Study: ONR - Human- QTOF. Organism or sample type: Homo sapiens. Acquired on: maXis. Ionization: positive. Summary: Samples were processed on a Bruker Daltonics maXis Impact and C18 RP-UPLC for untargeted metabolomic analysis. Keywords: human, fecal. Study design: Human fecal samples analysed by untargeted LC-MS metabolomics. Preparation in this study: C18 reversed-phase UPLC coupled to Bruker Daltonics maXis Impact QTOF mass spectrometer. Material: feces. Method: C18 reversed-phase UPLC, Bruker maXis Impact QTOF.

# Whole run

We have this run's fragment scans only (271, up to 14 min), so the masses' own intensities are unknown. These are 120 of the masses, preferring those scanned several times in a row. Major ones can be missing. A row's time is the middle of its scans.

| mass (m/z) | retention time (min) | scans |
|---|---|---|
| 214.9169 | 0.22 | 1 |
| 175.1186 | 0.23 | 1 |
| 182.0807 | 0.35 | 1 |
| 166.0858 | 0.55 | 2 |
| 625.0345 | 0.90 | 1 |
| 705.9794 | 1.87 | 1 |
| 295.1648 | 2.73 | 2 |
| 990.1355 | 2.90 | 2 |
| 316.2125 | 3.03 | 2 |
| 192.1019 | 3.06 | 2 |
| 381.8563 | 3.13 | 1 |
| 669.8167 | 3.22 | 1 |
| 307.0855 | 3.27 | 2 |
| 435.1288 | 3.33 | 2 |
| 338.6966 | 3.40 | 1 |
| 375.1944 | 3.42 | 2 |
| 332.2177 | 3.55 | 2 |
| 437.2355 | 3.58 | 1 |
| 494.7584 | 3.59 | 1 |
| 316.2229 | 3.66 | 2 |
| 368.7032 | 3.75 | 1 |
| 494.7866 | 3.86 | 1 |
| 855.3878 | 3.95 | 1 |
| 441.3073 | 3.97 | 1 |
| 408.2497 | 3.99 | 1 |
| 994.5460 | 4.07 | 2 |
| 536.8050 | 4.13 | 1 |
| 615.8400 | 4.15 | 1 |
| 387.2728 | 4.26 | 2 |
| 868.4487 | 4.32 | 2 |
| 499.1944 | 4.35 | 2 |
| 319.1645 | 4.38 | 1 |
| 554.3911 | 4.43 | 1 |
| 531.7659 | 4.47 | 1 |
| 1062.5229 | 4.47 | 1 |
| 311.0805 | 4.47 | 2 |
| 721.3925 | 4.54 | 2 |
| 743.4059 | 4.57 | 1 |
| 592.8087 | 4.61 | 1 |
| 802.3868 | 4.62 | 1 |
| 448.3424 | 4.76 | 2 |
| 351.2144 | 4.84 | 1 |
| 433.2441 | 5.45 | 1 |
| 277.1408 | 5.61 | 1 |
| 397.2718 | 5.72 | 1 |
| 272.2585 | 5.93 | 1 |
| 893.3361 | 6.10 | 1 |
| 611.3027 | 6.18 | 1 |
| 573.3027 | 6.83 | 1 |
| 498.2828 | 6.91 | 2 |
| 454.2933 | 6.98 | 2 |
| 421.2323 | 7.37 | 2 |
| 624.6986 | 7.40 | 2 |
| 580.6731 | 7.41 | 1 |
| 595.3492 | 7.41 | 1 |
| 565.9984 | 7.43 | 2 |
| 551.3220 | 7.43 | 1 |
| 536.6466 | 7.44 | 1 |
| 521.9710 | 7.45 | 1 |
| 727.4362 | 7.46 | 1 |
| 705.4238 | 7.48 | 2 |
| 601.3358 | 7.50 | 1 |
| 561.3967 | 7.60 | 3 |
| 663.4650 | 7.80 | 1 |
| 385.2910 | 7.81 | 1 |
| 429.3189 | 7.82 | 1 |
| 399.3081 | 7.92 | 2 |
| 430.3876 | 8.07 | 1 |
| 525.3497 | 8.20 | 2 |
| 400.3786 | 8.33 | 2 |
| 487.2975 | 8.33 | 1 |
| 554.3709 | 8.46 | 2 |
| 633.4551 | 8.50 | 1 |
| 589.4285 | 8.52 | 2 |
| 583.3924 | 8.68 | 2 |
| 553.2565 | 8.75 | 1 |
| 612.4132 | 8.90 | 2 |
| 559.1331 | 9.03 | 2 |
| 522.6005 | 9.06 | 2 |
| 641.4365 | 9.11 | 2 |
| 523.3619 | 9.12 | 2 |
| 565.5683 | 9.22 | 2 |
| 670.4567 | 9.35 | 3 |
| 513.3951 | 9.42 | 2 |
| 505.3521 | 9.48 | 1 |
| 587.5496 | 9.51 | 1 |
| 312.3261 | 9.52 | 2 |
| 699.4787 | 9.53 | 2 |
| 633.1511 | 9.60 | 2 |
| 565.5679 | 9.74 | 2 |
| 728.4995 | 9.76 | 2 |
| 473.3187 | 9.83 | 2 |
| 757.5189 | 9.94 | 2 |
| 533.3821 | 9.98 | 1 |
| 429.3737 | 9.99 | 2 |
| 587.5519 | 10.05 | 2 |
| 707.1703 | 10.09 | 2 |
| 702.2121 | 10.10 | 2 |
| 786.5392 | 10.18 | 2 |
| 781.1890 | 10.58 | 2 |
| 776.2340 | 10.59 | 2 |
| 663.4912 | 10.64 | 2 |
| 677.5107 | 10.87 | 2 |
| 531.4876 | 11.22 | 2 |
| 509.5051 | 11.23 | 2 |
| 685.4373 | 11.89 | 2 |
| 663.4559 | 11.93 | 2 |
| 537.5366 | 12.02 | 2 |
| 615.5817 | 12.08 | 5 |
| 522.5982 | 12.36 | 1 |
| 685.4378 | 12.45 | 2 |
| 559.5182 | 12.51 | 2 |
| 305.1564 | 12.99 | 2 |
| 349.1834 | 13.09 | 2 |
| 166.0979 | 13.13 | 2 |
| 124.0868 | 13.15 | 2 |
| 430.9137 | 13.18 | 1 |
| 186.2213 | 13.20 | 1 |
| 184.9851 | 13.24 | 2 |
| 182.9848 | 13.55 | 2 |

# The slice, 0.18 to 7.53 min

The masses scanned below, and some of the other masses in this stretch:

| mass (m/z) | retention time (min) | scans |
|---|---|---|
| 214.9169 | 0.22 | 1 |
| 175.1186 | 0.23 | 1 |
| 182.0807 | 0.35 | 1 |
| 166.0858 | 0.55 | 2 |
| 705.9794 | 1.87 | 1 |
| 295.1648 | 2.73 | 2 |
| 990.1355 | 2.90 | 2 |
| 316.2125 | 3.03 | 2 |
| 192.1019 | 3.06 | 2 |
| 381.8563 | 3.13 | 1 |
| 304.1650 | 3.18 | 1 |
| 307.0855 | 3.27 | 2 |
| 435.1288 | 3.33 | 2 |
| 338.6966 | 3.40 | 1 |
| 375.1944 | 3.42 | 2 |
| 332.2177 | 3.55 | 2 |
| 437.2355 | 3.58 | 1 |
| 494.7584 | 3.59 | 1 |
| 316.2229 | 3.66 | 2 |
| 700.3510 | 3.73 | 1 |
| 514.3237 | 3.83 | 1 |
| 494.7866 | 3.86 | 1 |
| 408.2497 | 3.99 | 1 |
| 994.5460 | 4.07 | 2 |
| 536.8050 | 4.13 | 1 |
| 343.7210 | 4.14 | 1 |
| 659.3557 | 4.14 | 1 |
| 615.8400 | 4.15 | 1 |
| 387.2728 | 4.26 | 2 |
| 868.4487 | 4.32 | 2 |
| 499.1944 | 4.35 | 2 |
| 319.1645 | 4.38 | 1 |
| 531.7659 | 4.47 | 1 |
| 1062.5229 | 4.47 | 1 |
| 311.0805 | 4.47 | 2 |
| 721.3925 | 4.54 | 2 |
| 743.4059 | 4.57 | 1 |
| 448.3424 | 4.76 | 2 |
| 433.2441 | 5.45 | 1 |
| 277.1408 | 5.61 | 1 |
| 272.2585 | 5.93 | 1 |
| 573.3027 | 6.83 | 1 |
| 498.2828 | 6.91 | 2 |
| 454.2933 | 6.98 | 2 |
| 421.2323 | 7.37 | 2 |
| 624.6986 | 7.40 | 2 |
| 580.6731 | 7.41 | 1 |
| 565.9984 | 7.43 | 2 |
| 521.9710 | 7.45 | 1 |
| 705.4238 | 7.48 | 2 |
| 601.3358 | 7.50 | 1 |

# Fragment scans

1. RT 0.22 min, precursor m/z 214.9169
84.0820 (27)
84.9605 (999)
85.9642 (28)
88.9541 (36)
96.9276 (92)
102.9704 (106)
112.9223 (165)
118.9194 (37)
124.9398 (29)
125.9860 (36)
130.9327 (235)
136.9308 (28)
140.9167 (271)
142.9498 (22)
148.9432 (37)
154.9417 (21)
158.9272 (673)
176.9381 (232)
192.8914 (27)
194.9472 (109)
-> Likely inorganic or metal-containing ion. (p = 0.80)

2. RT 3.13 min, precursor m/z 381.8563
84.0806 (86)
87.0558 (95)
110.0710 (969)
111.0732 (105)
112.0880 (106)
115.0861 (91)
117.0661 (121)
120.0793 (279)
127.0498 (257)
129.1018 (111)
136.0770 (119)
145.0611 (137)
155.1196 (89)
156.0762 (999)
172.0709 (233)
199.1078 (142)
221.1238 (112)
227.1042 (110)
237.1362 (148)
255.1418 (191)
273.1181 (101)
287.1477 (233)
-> Low-mass fragments fit 172.0709 C6H10N3O3+, 136.0770 C8H10NO+, 115.0861 C5H11N2O+, 87.0558 C3H7N2O+, 84.0806 C5H10N+. No formula scored well. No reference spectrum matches.

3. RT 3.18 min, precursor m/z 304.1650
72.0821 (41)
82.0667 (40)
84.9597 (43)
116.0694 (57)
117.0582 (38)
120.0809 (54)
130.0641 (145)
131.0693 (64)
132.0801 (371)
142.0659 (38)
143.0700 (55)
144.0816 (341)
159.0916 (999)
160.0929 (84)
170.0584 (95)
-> [M+H]+ of C16H21N3O3; probably tryptophylvaline, CC(C)C(NC(=O)C(N)Cc1c[nH]c2ccccc12)C(=O)O or a near isomer. (p = 0.71).
Assigned peaks:
- 159.0916 C10H11N2+ loss of C6H11NO3
- 144.0816 C10H10N+ loss of C6H12N2O3
- 143.0700 C7H11O3+ loss of C9H11N3
- 132.0801 C9H10N+ loss of C7H12N2O3
- 130.0641 C9H8N+ loss of C7H14N2O3
- 120.0809 C8H10N+ loss of C8H12N2O3
- 116.0694 C5H10NO2+ loss of C11H12N2O

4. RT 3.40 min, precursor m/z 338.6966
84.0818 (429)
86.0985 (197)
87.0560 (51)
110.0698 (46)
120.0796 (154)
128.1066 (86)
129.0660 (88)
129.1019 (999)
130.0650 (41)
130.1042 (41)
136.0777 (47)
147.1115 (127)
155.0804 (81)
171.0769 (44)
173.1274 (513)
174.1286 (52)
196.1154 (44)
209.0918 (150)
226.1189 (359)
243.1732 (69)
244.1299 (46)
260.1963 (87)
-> Low-mass fragments fit 87.0560 C3H7N2O+, 84.0818 C5H10N+. No formula scored well. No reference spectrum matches.

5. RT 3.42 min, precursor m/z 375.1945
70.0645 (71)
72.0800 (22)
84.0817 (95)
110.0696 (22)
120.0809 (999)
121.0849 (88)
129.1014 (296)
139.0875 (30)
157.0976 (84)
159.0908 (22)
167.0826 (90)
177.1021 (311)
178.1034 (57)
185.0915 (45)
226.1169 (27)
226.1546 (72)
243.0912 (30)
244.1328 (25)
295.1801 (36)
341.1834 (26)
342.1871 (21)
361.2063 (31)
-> Low-mass fragments fit 120.0809 C8H10N+, 84.0817 C5H10N+, 70.0645 C4H8N+. Tentative formulas, best first: C17H31N2O5S+, score 0.09. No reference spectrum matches.

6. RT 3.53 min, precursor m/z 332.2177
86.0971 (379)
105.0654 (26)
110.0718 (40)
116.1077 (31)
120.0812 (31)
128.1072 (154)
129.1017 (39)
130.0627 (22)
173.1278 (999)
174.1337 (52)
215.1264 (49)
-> Ion C15H30N3O5+, likely [M+H]+ of C15H29N3O5; structure open. (p = 0.96).
Possible structures for C15H29N3O5 [M+H]+ (probability):
- Ser-Ile-Ile, CCC(C)C(NC(=O)C(NC(=O)C(N)CO)C(C)CC)C(=O)O 16%
- Ser-Ile-Leu, CCC(C)C(NC(=O)C(N)CO)C(=O)NC(CC(C)C)C(=O)O 10%
- Ser-Leu-Leu, CC(C)CC(NC(=O)C(CC(C)C)NC(=O)C(N)CO)C(=O)O 4%
- Ser-Leu-Ile, CCC(C)C(NC(=O)C(CC(C)C)NC(=O)C(N)CO)C(=O)O 4%
- none of these 66%
Assigned peaks:
- 173.1278 C8H17N2O2+ loss of C7H13NO3
- 128.1072 C7H14NO+
- 110.0718 C5H8N3+
- 86.0971 C5H12N+

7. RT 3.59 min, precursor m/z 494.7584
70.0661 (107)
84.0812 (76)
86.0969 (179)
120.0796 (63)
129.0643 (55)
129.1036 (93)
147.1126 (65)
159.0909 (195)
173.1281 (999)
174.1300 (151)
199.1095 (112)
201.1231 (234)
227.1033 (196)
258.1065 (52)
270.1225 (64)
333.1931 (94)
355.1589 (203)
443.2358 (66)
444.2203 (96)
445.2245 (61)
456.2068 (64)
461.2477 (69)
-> Low-mass fragments fit 86.0969 C5H12N+, 84.0812 C5H10N+, 70.0661 C4H8N+. No formula scored well. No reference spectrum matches.

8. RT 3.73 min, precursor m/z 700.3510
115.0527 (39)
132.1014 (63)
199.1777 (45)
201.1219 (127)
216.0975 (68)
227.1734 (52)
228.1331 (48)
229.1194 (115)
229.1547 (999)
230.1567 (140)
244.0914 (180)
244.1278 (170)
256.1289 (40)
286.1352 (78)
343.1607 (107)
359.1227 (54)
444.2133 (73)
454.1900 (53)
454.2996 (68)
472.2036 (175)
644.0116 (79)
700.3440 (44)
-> Tentative composition C30H50N7O12+. (p = 0.69).
Assigned peaks:
- 700.3440 C30H50N7O12+ precursor
- 444.2133 C23H30N3O6+
- 229.1547 C11H21N2O3+
- 216.0975 C8H14N3O4+
- 132.1014 C6H14NO2+

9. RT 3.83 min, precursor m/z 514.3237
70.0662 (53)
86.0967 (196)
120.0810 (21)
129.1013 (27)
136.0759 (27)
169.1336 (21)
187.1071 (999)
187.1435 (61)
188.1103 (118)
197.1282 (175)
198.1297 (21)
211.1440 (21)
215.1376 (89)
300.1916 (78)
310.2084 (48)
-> Tentative composition C24H44N5O7+. (p = 0.67).
Assigned peaks:
- 310.2084 C11H28N5O5+
- 300.1916 C14H26N3O4+
- 197.1282 C10H17N2O2+
- 187.1435 C9H19N2O2+
- 187.1071 C8H15N2O3+
- 86.0967 C5H12N+
- 70.0662 C4H8N+

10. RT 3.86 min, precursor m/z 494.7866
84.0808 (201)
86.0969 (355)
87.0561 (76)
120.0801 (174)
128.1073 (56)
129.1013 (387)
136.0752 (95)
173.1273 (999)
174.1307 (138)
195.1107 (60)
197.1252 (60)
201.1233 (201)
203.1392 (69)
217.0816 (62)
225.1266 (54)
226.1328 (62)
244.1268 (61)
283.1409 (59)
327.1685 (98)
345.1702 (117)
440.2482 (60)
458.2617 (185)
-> Low-mass fragments fit 87.0561 C3H7N2O+, 86.0969 C5H12N+, 84.0808 C5H10N+. No formula scored well. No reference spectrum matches.

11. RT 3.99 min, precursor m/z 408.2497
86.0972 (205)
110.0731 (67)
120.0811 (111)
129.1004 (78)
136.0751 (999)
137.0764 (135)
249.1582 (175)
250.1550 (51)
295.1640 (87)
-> Ion C21H34N3O5+, likely [M+H]+ of C21H33N3O5; structure open. (p = 0.95).
Possible structures for C21H33N3O5 [M+H]+ (probability):
- Tyr-Leu-Leu, CC(C)CC(NC(=O)C(CC(C)C)NC(=O)C(N)Cc1ccc(O)cc1)C(=O)O 19%
- Neurotensin 11-13, CCC(C)C(NC(=O)C(N)Cc1ccc(O)cc1)C(=O)NC(CC(C)C)C(=O)O 12%
- Tyr-Leu-Ile, CCC(C)C(NC(=O)C(CC(C)C)NC(=O)C(N)Cc1ccc(O)cc1)C(=O)O 5%
- none of these 64%
Assigned peaks:
- 295.1640 C15H23N2O4+ loss of C6H11NO
- 250.1550 C13H20N3O2+ loss of C8H14O3
- 249.1582 C14H21N2O2+ loss of C7H13NO3
- 136.0751 C8H10NO+
- 120.0811 C8H10N+
- 86.0972 C5H12N+

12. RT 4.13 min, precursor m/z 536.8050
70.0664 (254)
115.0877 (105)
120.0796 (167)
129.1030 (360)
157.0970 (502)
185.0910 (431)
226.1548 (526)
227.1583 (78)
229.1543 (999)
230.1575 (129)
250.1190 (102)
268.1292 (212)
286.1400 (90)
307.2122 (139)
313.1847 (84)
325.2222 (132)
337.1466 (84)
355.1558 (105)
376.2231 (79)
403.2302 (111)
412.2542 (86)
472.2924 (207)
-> Low-mass fragments fit 129.1030 C6H13N2O+, 115.0877 C5H11N2O+, 70.0664 C4H8N+. No formula scored well. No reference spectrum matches.

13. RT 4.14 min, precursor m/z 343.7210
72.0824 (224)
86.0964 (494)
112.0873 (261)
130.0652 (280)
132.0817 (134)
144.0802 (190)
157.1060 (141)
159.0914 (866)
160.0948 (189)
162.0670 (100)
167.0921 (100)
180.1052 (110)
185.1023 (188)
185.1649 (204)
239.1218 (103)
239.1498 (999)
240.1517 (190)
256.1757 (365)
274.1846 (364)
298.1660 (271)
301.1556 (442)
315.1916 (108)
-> Low-mass fragments fit 132.0817 C9H10N+, 130.0652 C9H8N+, 86.0964 C5H12N+. No formula scored well. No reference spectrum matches.

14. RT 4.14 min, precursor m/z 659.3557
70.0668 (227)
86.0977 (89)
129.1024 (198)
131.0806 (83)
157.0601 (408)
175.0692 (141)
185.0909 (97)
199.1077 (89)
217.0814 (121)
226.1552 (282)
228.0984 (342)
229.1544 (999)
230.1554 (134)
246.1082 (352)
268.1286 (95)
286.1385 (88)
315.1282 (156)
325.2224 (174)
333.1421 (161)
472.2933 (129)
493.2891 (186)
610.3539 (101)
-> Low-mass fragments fit 131.0806 C5H11N2O2+, 86.0977 C5H12N+. No formula scored well. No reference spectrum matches.

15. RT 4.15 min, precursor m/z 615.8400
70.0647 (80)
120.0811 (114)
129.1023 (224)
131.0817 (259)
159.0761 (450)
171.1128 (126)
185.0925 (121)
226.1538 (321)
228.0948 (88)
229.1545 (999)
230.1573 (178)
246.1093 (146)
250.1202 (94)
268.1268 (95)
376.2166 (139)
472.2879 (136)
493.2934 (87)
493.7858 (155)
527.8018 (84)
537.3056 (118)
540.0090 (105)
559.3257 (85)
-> Low-mass fragments fit 159.0761 C6H11N2O3+, 120.0811 C8H10N+, 70.0647 C4H8N+. No formula scored well. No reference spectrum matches.

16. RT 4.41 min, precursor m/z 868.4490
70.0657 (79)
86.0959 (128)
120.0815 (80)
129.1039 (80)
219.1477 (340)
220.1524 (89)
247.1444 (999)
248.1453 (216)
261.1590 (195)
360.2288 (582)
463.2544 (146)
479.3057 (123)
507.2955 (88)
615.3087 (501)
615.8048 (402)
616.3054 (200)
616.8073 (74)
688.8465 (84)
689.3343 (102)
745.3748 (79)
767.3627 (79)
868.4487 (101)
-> Low-mass fragments fit 120.0815 C8H10N+, 86.0959 C5H12N+, 70.0657 C4H8N+. No formula scored well. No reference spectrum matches.

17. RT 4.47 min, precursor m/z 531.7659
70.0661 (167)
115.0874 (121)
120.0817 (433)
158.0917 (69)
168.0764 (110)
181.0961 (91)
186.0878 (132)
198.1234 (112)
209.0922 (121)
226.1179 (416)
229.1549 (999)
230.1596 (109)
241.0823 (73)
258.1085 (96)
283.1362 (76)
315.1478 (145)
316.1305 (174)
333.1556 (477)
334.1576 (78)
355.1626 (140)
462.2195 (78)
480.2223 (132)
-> Low-mass fragments fit 120.0817 C8H10N+, 115.0874 C5H11N2O+, 70.0661 C4H8N+. No formula scored well. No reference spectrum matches.

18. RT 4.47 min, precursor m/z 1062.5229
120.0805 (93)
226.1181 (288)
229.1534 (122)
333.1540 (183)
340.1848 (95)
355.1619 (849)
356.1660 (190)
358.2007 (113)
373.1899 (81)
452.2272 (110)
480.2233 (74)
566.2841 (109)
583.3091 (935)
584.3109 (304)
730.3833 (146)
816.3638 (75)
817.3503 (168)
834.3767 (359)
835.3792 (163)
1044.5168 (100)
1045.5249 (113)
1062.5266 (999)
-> Neutral losses: H2O to 1044.5168. Low-mass fragments fit 120.0805 C8H10N+. No formula scored well. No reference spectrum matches.

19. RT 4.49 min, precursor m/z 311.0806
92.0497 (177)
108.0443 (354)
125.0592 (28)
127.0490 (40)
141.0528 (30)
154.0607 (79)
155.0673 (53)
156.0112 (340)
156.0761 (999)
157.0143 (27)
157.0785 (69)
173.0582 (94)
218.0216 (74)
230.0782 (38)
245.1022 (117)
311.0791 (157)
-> Likely Sulfadimethoxine, COc1cc(NS(=O)(=O)c2ccc(N)cc2)nc(OC)n1 (C12H14N4O4S, [M+H]+). (p = 0.79).
Possible structures for C12H14N4O4S [M+H]+ (probability):
- Sulfadimethoxine, COc1cc(NS(=O)(=O)c2ccc(N)cc2)nc(OC)n1 79%
- sulphamoprine, COc1cc(OC)nc(NS(=O)(=O)c2ccc(N)cc2)n1 9%
- Sulfadoxine, COc1ncnc(NS(=O)(=O)c2ccc(N)cc2)c1OC 5%
- none of these 7%
Assigned peaks:
- 311.0791 C12H15N4O4S+ precursor
- 245.1022 C12H13N4O2+ loss of H2O2S
- 218.0216 C6H8N3O4S+ (*S(=O)(=O)Nc1cc(OC)nc(OC)n1)
- 156.0761 C6H10N3O2+ (*Nc1cc(OC)nc(OC)n1)
- 156.0112 C6H6NO2S+ (*S(=O)(=O)c1ccc(N)cc1)
- 154.0607 C6H8N3O2+ (*Nc1cc(OC)nc(OC)n1)
- 127.0490 C5H7N2O2+ loss of C7H8N2O2S
- 108.0443 C6H6NO+
- 92.0497 C6H6N+ (*c1ccc(N)cc1)

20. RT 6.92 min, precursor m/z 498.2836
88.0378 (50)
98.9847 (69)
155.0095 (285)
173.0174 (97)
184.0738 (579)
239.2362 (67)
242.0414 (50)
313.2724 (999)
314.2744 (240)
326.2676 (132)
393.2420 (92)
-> A weak lead: LPS 16:0, C22H44NO9P, [M+H]+. (p = 0.69).
Assigned peaks:
- 393.2420 C19H38O6P+ loss of C3H7NO3
- 326.2676 C19H36NO3+ loss of C3H9O6P
- 313.2724 C19H37O3+ loss of C3H8NO6P
- 242.0414 C6H13NO7P+
- 239.2362 C16H31O+
- 184.0738 C5H15NO4P+
- 155.0095 C3H8O5P+
- 98.9847 H4O4P+

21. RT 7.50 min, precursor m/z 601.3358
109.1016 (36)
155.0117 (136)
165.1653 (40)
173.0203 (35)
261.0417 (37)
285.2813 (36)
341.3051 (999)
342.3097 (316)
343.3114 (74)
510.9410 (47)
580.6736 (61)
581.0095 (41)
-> Probably LPI 18:0, C27H53O12P, as [M+H]+. (p = 0.76).
Assigned peaks:
- 341.3051 C21H41O3+

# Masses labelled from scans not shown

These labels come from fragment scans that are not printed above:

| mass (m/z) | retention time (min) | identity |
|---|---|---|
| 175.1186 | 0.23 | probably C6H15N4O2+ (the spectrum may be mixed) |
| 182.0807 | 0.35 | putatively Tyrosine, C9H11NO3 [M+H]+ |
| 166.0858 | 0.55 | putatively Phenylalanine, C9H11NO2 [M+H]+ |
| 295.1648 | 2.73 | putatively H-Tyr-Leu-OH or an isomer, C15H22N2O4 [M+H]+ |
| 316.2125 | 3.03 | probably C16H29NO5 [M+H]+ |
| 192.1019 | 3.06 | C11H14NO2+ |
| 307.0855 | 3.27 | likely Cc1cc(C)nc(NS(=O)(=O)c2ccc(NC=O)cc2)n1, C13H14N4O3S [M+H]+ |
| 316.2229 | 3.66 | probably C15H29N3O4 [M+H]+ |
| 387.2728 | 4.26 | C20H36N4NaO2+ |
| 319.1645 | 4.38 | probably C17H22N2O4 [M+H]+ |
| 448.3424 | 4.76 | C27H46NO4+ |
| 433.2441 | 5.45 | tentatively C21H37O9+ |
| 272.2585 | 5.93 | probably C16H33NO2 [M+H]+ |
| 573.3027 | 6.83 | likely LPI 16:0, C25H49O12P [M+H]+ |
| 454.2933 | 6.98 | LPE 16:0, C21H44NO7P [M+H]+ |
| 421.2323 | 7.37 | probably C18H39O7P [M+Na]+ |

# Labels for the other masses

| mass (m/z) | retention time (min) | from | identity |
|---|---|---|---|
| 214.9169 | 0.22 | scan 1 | probably an inorganic or metal-containing ion |
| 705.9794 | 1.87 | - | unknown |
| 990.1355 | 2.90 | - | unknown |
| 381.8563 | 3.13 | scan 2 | unknown |
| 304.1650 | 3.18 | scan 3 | likely tryptophylvaline or an isomer, C16H21N3O3 [M+H]+ |
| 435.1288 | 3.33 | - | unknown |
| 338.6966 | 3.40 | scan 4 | unknown |
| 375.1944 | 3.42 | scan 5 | unknown |
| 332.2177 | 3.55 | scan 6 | probably C15H29N3O5 [M+H]+ |
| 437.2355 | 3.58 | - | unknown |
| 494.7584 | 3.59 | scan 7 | unknown |
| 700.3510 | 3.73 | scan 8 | tentatively C30H50N7O12+ |
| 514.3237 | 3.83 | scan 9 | tentatively C24H44N5O7+ |
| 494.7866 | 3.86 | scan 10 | unknown |
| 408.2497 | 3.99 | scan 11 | probably C21H33N3O5 [M+H]+ |
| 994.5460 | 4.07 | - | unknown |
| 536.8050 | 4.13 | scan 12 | unknown |
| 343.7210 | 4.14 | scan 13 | unknown |
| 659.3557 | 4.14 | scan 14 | unknown |
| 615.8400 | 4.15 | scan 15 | unknown |
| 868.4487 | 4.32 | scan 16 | unknown |
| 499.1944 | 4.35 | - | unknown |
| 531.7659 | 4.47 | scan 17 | unknown |
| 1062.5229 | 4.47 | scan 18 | unknown |
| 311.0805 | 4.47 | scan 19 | likely Sulfadimethoxine, C12H14N4O4S [M+H]+, often an added standard |
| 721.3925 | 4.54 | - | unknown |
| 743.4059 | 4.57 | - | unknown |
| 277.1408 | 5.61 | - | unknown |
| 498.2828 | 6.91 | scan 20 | tentatively LPS 16:0, C22H44NO9P [M+H]+ |
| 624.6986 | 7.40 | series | likely an ethoxylated polymer, in a series with steps of C2H4O |
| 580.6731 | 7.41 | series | likely an ethoxylated polymer, in a series with steps of C2H4O |
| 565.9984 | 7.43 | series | likely an ethoxylated polymer, in a series with steps of C2H4O |
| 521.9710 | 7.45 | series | likely an ethoxylated polymer, in a series with steps of C2H4O |
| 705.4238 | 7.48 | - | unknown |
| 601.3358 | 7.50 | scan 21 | likely LPI 18:0, C27H53O12P [M+H]+ |